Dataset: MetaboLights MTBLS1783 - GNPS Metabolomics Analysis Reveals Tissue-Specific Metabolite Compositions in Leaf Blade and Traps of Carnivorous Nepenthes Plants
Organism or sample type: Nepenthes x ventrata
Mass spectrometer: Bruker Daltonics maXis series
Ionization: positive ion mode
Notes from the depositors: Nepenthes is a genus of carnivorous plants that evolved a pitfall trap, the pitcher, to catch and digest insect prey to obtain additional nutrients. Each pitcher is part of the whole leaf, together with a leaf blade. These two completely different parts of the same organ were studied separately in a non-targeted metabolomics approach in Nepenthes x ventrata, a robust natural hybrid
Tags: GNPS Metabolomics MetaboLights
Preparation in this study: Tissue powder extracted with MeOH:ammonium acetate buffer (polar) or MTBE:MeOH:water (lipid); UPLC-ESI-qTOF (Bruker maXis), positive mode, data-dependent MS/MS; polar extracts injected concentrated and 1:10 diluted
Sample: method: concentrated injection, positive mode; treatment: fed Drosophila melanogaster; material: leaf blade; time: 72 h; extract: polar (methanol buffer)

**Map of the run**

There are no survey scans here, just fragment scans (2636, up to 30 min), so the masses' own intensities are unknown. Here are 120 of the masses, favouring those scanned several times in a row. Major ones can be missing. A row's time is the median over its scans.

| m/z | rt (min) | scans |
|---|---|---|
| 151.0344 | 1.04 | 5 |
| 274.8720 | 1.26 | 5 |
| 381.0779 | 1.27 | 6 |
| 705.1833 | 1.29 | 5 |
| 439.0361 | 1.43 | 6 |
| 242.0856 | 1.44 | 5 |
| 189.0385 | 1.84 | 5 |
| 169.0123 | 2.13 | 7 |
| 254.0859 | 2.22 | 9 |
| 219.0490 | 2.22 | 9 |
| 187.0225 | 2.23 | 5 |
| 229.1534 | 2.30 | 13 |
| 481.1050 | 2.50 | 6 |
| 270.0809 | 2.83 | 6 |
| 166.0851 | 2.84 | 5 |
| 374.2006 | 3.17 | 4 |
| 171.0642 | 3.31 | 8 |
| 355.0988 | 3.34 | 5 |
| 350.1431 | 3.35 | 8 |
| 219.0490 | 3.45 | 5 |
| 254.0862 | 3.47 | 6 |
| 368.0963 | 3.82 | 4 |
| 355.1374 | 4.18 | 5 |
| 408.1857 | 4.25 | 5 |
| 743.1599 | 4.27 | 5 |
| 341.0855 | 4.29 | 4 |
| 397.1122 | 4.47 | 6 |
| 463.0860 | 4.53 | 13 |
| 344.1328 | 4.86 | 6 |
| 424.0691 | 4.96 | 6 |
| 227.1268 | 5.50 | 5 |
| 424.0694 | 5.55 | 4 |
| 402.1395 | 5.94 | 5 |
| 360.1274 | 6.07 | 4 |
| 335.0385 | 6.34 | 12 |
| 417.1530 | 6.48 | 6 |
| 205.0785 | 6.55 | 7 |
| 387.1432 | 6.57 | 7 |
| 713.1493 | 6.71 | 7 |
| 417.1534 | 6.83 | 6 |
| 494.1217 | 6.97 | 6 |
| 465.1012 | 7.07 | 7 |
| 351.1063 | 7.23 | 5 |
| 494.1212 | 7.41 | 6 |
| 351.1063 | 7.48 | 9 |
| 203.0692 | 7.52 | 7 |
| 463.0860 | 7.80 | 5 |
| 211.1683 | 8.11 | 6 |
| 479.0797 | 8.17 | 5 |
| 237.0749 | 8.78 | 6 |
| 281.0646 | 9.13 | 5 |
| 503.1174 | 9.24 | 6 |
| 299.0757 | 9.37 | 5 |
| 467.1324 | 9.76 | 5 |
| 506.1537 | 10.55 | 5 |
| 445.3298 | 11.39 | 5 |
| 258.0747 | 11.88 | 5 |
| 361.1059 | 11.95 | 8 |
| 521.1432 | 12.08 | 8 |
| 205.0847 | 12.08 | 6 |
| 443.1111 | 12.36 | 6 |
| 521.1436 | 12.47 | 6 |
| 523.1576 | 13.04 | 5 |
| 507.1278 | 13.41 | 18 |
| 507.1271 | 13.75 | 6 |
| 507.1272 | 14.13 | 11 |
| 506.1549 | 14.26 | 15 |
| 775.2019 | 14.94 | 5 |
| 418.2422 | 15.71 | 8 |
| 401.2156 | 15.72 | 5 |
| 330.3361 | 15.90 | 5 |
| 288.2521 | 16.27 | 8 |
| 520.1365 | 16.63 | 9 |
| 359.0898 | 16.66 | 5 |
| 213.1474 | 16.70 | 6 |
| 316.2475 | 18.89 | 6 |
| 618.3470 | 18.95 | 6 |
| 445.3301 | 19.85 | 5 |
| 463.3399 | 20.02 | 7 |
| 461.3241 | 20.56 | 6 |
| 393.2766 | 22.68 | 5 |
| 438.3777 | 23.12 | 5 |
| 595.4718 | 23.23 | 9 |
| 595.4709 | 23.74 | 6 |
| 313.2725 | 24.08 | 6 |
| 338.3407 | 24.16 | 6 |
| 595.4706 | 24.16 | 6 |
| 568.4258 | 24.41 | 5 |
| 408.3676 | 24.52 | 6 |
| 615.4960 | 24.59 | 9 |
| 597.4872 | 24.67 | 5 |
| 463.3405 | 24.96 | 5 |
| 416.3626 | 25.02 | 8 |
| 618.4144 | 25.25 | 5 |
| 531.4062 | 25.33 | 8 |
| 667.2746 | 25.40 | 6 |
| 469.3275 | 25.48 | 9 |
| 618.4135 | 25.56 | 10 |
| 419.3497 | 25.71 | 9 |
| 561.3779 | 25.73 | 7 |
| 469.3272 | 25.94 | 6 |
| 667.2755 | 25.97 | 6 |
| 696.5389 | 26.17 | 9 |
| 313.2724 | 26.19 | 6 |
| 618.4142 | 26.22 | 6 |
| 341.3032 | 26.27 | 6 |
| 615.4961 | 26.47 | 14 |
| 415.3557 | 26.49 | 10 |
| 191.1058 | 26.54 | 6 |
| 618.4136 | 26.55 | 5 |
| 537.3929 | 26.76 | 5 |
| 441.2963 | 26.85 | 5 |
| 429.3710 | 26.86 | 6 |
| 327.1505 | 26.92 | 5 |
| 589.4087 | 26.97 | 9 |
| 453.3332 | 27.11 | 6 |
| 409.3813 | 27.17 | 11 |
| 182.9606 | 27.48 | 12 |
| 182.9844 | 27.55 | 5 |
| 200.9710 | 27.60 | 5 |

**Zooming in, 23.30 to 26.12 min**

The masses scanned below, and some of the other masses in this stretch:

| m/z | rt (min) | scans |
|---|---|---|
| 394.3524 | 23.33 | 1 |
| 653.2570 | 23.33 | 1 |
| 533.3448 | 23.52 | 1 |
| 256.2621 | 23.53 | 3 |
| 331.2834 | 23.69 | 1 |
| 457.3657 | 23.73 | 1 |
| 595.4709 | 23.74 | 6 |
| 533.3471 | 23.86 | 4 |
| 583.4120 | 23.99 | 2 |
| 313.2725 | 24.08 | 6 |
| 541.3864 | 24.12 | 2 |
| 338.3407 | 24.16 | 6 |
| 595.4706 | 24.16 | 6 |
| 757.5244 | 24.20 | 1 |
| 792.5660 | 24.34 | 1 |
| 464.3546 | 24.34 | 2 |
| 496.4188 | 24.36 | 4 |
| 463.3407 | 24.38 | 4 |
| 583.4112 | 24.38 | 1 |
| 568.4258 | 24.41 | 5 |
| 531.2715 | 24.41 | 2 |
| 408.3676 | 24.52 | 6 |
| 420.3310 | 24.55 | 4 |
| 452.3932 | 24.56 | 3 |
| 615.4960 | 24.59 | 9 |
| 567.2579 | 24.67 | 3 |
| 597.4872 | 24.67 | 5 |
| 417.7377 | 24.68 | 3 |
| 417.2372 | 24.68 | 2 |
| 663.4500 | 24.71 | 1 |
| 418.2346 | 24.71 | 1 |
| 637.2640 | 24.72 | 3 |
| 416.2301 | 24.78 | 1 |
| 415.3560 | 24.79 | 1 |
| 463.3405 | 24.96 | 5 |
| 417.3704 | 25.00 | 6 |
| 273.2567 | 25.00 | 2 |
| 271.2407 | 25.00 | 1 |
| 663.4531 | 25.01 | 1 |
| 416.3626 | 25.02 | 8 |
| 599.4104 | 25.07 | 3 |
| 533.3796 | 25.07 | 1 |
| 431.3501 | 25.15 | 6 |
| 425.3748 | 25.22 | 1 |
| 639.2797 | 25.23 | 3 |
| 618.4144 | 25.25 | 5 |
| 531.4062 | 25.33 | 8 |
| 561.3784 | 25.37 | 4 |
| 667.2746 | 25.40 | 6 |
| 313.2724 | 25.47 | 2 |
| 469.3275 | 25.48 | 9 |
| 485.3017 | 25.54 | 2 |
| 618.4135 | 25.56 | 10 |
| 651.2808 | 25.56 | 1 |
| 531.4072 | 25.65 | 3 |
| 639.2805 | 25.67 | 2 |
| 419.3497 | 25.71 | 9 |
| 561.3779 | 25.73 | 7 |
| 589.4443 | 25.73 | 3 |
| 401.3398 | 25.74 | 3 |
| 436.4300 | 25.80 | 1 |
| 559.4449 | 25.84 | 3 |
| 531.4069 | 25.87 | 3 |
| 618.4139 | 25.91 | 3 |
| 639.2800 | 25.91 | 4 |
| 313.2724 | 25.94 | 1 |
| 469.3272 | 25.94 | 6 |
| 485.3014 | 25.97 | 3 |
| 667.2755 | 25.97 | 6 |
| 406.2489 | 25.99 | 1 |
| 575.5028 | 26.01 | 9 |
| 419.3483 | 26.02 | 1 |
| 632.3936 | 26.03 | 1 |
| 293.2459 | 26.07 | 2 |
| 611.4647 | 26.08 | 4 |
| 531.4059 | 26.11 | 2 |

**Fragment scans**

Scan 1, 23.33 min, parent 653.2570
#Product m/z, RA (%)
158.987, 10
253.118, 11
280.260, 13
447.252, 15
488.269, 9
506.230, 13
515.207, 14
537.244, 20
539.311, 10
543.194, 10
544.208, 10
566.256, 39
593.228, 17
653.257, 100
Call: No confident match or formula.

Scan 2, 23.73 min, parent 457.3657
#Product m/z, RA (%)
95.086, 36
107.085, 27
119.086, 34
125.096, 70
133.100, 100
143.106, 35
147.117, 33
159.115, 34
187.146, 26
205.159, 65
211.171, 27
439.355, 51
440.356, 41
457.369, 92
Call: Ion formula C30H49O3+; adduct and structure open. Estimated probability 1.00.
Chance of each structure for C30H48O3 [M+H]+:
niloticin, CC(CC(O)C1OC1(C)C)C1CCC2(C)C3=CCC4C(C)(C)C(=O)CCC4(C)C3CCC12C: 13%
other: 87%
Peak assignments:
95.086 C7H11+
107.085 C8H11+
119.086 C9H11+
125.096 C8H13O+
133.100 C10H13+
143.106 C8H15O2+
147.117 C11H15+
205.159 C14H21O+
439.355 C30H47O2+ (loss of H2O)
457.369 C30H49O3+ (precursor)

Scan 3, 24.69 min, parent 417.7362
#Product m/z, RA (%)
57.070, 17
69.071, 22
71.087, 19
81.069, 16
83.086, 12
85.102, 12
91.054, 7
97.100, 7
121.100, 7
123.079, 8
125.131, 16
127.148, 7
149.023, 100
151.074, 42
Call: Low-mass fragments fit 127.148 C9H19+, 91.054 C7H7+, 57.070 C4H9+.

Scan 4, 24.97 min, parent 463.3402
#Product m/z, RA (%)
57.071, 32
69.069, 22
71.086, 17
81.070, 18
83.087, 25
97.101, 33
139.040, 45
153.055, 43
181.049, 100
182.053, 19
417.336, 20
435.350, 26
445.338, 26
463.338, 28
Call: Ion formula C28H47O5+; adduct and structure open. A better scan would help confirm this.

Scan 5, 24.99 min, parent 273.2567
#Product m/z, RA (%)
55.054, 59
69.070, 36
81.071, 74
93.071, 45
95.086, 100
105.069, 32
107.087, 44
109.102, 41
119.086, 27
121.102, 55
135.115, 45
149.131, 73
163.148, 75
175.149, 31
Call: Ion formula C20H33+; adduct and structure open. A better scan would help confirm this. Estimated probability 0.97.
Peak assignments:
55.054 C4H7+
69.070 C5H9+
95.086 C7H11+
105.069 C8H9+
109.102 C8H13+
119.086 C9H11+
149.131 C11H17+
163.148 C12H19+

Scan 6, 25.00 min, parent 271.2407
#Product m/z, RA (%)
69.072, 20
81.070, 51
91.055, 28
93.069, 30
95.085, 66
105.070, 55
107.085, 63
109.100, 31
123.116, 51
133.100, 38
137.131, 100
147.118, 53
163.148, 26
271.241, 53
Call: Ion formula C20H31+; adduct and structure open. Estimated probability 1.00.
Peak assignments:
81.070 C6H9+
91.055 C7H7+
93.069 C7H9+
95.085 C7H11+
105.070 C8H9+
107.085 C8H11+
109.100 C8H13+
123.116 C9H15+
133.100 C10H13+
137.131 C10H17+
163.148 C12H19+
271.241 C20H31+ (precursor)

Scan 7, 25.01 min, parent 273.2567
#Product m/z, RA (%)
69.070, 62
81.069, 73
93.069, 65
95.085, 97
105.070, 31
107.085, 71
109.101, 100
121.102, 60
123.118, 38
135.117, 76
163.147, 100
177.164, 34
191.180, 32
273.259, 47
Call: Ion formula C20H33+; adduct and structure open. Estimated probability 1.00.
Peak assignments:
69.070 C5H9+
81.069 C6H9+
93.069 C7H9+
95.085 C7H11+
105.070 C8H9+
107.085 C8H11+
109.101 C8H13+
121.102 C9H13+
135.117 C10H15+
163.147 C12H19+
177.164 C13H21+ (loss of C7H12)
191.180 C14H23+ (loss of C6H10)
273.259 C20H33+ (precursor)

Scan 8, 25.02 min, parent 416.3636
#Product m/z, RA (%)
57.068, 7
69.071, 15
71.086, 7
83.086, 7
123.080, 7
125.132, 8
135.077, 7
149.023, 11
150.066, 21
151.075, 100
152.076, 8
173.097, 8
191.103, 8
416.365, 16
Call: Low-mass fragments fit 125.132 C9H17+, 123.080 C8H11O+, 71.086 C5H11+.

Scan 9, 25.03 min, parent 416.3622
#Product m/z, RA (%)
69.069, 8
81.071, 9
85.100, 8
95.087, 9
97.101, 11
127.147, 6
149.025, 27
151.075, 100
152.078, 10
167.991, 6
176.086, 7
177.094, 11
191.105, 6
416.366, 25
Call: Low-mass fragments fit 97.101 C7H13+, 69.069 C5H9+.

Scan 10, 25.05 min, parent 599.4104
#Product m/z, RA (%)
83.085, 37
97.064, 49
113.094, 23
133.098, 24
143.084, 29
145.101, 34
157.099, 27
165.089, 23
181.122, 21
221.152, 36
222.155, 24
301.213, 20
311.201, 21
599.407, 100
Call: Low-mass fragments fit 145.101 C11H13+, 83.085 C6H11+.

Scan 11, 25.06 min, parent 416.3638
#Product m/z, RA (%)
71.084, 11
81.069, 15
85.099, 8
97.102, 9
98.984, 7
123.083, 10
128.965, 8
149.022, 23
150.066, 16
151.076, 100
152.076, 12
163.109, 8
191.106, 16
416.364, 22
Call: Low-mass fragments fit 81.069 C6H9+.

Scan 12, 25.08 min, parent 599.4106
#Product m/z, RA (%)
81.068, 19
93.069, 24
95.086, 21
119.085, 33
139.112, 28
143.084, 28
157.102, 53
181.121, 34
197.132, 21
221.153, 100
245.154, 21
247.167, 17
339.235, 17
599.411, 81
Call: Low-mass fragments fit 119.085 C9H11+, 93.069 C7H9+.

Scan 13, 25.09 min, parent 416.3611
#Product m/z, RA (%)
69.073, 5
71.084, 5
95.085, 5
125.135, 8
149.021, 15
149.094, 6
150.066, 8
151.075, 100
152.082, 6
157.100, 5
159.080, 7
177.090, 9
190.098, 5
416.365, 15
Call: Low-mass fragments fit 157.100 C12H13+, 152.082 C7H10N3O+, 95.085 C7H11+.

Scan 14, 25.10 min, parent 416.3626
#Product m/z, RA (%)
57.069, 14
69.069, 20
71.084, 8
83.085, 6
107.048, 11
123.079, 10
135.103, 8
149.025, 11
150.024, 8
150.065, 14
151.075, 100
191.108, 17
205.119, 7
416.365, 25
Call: Low-mass fragments fit 69.069 C5H9+, 57.069 C4H9+.

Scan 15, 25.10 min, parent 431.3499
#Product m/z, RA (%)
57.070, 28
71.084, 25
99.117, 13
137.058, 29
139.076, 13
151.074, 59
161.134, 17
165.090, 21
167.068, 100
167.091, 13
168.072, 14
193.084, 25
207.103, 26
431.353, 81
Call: Ion formula probably C28H47O3+.

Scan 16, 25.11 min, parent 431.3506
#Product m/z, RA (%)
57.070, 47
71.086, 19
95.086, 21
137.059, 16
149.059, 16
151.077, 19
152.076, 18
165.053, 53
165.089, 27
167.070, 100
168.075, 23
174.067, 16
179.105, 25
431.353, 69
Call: Ion formula probably C28H47O3+. Estimated probability 0.83.
Peak assignments:
57.070 C4H9+
71.086 C5H11+
95.086 C7H11+
137.059 C8H9O2+
149.059 C9H9O2+
167.070 C9H11O3+
174.067 C11H10O2+•
431.353 C28H47O3+ (precursor)

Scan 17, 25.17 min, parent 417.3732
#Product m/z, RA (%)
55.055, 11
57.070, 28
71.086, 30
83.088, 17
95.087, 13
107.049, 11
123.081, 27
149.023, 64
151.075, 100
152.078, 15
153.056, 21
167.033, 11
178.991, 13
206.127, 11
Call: Low-mass fragments fit 151.075 C9H11O2+, 123.081 C8H11O+, 107.049 C7H7O+, 71.086 C5H11+, 57.070 C4H9+.

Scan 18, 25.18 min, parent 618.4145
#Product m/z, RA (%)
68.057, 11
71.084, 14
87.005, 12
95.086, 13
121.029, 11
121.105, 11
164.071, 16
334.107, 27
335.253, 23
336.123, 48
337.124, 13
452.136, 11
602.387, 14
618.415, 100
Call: Low-mass fragments fit 95.086 C7H11+.

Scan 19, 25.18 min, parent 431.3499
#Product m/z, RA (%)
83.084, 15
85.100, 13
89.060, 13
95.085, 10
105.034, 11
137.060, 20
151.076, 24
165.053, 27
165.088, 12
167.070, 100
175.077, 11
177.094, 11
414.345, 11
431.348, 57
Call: Ion formula probably C28H47O3+. Estimated probability 0.85.
Peak assignments:
85.100 C6H13+
95.085 C7H11+
105.034 C7H5O+
137.060 C8H9O2+
151.076 C9H11O2+
165.053 C9H9O3+
167.070 C9H11O3+
431.348 C28H47O3+ (precursor)

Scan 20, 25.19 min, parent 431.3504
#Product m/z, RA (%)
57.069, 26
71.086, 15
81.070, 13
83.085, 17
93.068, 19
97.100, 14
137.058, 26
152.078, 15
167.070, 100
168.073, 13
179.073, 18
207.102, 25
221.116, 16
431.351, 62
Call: Ion formula probably C28H47O3+. Estimated probability 0.89.
Peak assignments:
57.069 C4H9+
71.086 C5H11+
81.070 C6H9+
83.085 C6H11+
167.070 C9H11O3+
207.102 C12H15O3+
431.351 C28H47O3+ (precursor)

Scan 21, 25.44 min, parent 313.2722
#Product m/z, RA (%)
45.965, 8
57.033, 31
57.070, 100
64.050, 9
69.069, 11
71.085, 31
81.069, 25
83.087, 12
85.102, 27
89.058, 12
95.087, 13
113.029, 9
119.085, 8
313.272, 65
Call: Likely the lipid MG 16:0 (C19H38O4, [M+H-H2O]+). Estimated probability 0.85.
Peak assignments:
57.033 C3H5O+
57.070 C4H9+
71.085 C5H11+
81.069 C6H9+
85.102 C6H13+
119.085 C9H11+
313.272 C19H37O3+ (precursor)

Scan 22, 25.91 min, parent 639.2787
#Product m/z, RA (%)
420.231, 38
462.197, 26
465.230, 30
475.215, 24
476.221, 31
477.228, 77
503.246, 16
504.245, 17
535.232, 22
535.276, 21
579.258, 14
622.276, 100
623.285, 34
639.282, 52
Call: Ion formula probably C36H39N4O7+. A better scan would help confirm this. Estimated probability 0.72.
Peak assignments:
420.231 C30H30NO+
465.230 C34H29N2+
475.215 C35H27N2+
476.221 C32H30NO3+
477.228 C30H29N4O2+
503.246 C34H33NO3+•
535.232 C32H31N4O4+
579.258 C34H35N4O5+ (loss of C2H4O2)
622.276 C36H38N4O6+•
639.282 C36H39N4O7+ (precursor)

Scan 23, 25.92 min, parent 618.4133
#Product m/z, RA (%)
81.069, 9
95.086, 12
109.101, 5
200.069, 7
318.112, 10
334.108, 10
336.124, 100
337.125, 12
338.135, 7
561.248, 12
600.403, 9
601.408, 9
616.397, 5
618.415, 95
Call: Low-mass fragments fit 95.086 C7H11+, 81.069 C6H9+.

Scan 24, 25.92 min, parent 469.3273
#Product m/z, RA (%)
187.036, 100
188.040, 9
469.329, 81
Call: Ion formula probably C28H46NaO4+. This ion alone may not settle the call. Estimated probability 0.89.
Peak assignments:
187.036 C9H8NaO3+
469.329 C28H46NaO4+ (precursor)

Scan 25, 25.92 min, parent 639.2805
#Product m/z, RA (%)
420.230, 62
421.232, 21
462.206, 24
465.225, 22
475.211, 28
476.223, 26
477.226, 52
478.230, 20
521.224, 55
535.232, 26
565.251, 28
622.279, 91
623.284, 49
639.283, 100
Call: Ion formula probably C36H39N4O7+. A better scan would help confirm this. Estimated probability 0.54.
Peak assignments:
462.206 C31H28NO3+
476.223 C35H28N2+•
535.232 C32H31N4O4+
622.279 C36H38N4O6+•
639.283 C36H39N4O7+ (precursor)

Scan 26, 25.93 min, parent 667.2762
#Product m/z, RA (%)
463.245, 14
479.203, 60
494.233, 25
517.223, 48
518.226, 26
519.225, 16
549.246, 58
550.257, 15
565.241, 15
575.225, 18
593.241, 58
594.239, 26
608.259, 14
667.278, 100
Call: No annotation.

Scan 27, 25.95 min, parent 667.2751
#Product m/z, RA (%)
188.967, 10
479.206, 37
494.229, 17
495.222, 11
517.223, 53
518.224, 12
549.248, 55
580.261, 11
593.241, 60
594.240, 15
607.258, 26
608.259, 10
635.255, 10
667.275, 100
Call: Unknown.

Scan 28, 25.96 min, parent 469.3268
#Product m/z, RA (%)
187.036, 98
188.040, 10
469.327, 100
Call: Ion formula probably C28H46NaO4+. This ion alone may not settle the call. Estimated probability 0.89.
Peak assignments:
187.036 C9H8NaO3+
469.327 C28H46NaO4+ (precursor)

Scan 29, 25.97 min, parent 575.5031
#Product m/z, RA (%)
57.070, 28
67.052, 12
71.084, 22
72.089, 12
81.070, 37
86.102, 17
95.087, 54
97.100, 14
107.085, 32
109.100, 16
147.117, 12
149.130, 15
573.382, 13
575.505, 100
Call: Ion formula probably C37H67O4+. A better scan would help confirm this.

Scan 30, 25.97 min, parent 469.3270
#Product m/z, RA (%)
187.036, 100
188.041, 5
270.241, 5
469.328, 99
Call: Ion formula probably C28H46NaO4+. This ion alone may not settle the call. Estimated probability 0.89.
Peak assignments:
187.036 C9H8NaO3+
469.328 C28H46NaO4+ (precursor)

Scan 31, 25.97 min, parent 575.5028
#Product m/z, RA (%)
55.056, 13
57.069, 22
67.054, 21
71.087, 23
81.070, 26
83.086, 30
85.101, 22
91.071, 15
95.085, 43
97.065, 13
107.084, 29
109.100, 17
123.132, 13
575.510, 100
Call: Low-mass fragments fit 95.085 C7H11+, 85.101 C6H13+, 81.070 C6H9+, 67.054 C5H7+, 57.069 C4H9+.

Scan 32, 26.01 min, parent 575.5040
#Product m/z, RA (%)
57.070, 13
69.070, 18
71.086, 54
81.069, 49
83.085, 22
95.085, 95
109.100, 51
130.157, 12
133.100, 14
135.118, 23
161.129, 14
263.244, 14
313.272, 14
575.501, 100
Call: Low-mass fragments fit 95.085 C7H11+, 83.085 C6H11+, 71.086 C5H11+, 57.070 C4H9+.

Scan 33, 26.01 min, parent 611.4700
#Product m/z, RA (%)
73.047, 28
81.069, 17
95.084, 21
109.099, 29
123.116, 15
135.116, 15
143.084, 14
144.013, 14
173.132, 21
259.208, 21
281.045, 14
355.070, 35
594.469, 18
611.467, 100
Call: Low-mass fragments fit 173.132 C13H17+, 135.116 C10H15+, 123.116 C9H15+, 81.069 C6H9+.

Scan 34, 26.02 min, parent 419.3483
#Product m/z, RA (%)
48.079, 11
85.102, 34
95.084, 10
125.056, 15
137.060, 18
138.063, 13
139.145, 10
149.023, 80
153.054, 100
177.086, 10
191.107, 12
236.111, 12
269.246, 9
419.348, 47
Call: Ion formula probably C27H47O3+. A better scan would help confirm this.

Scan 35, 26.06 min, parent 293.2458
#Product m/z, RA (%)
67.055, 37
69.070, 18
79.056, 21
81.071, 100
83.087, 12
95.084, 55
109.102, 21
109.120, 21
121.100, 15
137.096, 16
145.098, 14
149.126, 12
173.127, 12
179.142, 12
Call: Ion formula C19H33O2+; adduct and structure open. A better scan would help confirm this. Estimated probability 0.98.
Peak assignments:
67.055 C5H7+
69.070 C5H9+
81.071 C6H9+
95.084 C7H11+
109.102 C8H13+
121.100 C9H13+
137.096 C9H13O+
179.142 C12H19O+

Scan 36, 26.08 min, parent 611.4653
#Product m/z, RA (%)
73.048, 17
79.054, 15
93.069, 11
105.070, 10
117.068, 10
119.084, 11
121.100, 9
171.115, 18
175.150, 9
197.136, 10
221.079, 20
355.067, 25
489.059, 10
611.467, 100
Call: Low-mass fragments fit 105.070 C8H9+, 93.069 C7H9+, 79.054 C6H7+.

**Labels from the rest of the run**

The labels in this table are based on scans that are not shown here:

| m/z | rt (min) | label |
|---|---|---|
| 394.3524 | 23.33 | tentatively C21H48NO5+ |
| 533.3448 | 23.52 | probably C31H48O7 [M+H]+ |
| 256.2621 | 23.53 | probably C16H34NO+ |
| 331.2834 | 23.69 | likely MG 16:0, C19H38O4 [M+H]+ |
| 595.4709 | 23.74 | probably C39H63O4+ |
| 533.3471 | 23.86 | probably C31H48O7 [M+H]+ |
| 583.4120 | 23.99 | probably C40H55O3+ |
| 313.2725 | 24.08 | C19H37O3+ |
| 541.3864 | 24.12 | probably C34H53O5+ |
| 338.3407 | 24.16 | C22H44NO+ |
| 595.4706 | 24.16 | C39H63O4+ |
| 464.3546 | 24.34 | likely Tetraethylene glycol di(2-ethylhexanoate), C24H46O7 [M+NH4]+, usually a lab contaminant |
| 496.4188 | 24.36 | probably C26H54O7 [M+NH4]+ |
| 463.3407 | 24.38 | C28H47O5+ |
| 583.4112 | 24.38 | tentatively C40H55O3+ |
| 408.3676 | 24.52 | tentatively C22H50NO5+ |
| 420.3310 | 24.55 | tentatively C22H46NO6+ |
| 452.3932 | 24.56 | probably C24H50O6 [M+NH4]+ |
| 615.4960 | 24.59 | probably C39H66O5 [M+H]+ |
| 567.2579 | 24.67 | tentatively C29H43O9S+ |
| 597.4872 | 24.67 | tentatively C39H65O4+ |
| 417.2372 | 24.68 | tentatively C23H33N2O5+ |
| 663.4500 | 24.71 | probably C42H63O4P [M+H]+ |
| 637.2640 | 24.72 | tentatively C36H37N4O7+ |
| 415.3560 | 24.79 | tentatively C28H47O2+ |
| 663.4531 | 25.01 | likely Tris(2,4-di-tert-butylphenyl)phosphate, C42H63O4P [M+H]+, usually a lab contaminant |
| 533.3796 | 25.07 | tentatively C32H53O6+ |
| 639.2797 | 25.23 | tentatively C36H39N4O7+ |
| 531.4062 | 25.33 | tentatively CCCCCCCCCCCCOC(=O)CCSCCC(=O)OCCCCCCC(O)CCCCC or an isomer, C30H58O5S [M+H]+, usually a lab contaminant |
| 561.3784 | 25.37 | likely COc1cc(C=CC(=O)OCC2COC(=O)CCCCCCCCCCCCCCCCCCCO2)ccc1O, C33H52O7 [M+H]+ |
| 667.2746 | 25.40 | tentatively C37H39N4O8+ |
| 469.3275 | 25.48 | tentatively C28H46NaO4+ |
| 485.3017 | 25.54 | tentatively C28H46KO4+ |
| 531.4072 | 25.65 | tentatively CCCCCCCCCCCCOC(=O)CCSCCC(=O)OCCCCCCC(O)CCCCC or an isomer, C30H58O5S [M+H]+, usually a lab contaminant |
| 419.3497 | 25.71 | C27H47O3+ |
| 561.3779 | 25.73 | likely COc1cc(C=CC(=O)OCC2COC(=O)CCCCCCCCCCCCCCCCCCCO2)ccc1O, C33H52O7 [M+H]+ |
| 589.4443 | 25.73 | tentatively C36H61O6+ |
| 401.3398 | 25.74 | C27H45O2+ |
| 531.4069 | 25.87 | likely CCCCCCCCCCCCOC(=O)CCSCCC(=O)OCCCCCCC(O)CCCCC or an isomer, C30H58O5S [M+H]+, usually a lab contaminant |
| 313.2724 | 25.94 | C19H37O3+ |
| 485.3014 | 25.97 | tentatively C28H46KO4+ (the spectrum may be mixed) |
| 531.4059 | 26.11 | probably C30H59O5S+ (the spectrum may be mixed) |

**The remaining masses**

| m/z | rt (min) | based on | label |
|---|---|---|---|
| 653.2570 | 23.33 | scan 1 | unassigned |
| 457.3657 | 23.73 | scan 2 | C30H49O3+ |
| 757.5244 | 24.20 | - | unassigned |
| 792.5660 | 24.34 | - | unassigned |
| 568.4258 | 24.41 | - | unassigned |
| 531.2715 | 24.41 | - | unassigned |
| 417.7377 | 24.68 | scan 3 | unassigned |
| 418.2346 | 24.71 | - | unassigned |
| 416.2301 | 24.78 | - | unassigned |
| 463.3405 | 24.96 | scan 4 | probably C28H47O5+ |
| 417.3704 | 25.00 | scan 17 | unassigned |
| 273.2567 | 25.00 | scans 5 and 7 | probably C20H33+ |
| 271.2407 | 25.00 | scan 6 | C20H31+ |
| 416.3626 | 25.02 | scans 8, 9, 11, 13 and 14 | unassigned |
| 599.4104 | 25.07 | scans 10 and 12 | unassigned |
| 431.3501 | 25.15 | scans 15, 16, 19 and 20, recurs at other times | tentatively C28H47O3+ (perhaps background, or a peak's tail) |
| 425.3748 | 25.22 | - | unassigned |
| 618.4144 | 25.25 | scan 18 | unassigned |
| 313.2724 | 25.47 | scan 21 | likely MG 16:0, C19H38O4 [M+H-H2O]+ |
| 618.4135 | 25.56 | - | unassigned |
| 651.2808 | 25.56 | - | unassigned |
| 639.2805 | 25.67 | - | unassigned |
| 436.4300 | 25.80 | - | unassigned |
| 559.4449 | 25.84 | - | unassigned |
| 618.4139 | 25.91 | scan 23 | unassigned |
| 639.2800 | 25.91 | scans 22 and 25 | tentatively C36H39N4O7+ |
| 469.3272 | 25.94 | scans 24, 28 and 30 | tentatively C28H46NaO4+ |
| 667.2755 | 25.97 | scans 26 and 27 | unassigned |
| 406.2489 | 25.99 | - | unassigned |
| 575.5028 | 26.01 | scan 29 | tentatively C37H67O4+ |
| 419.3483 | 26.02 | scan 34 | tentatively C27H47O3+ |
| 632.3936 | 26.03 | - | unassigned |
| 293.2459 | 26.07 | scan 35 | probably C19H33O2+ |
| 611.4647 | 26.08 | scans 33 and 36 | unassigned |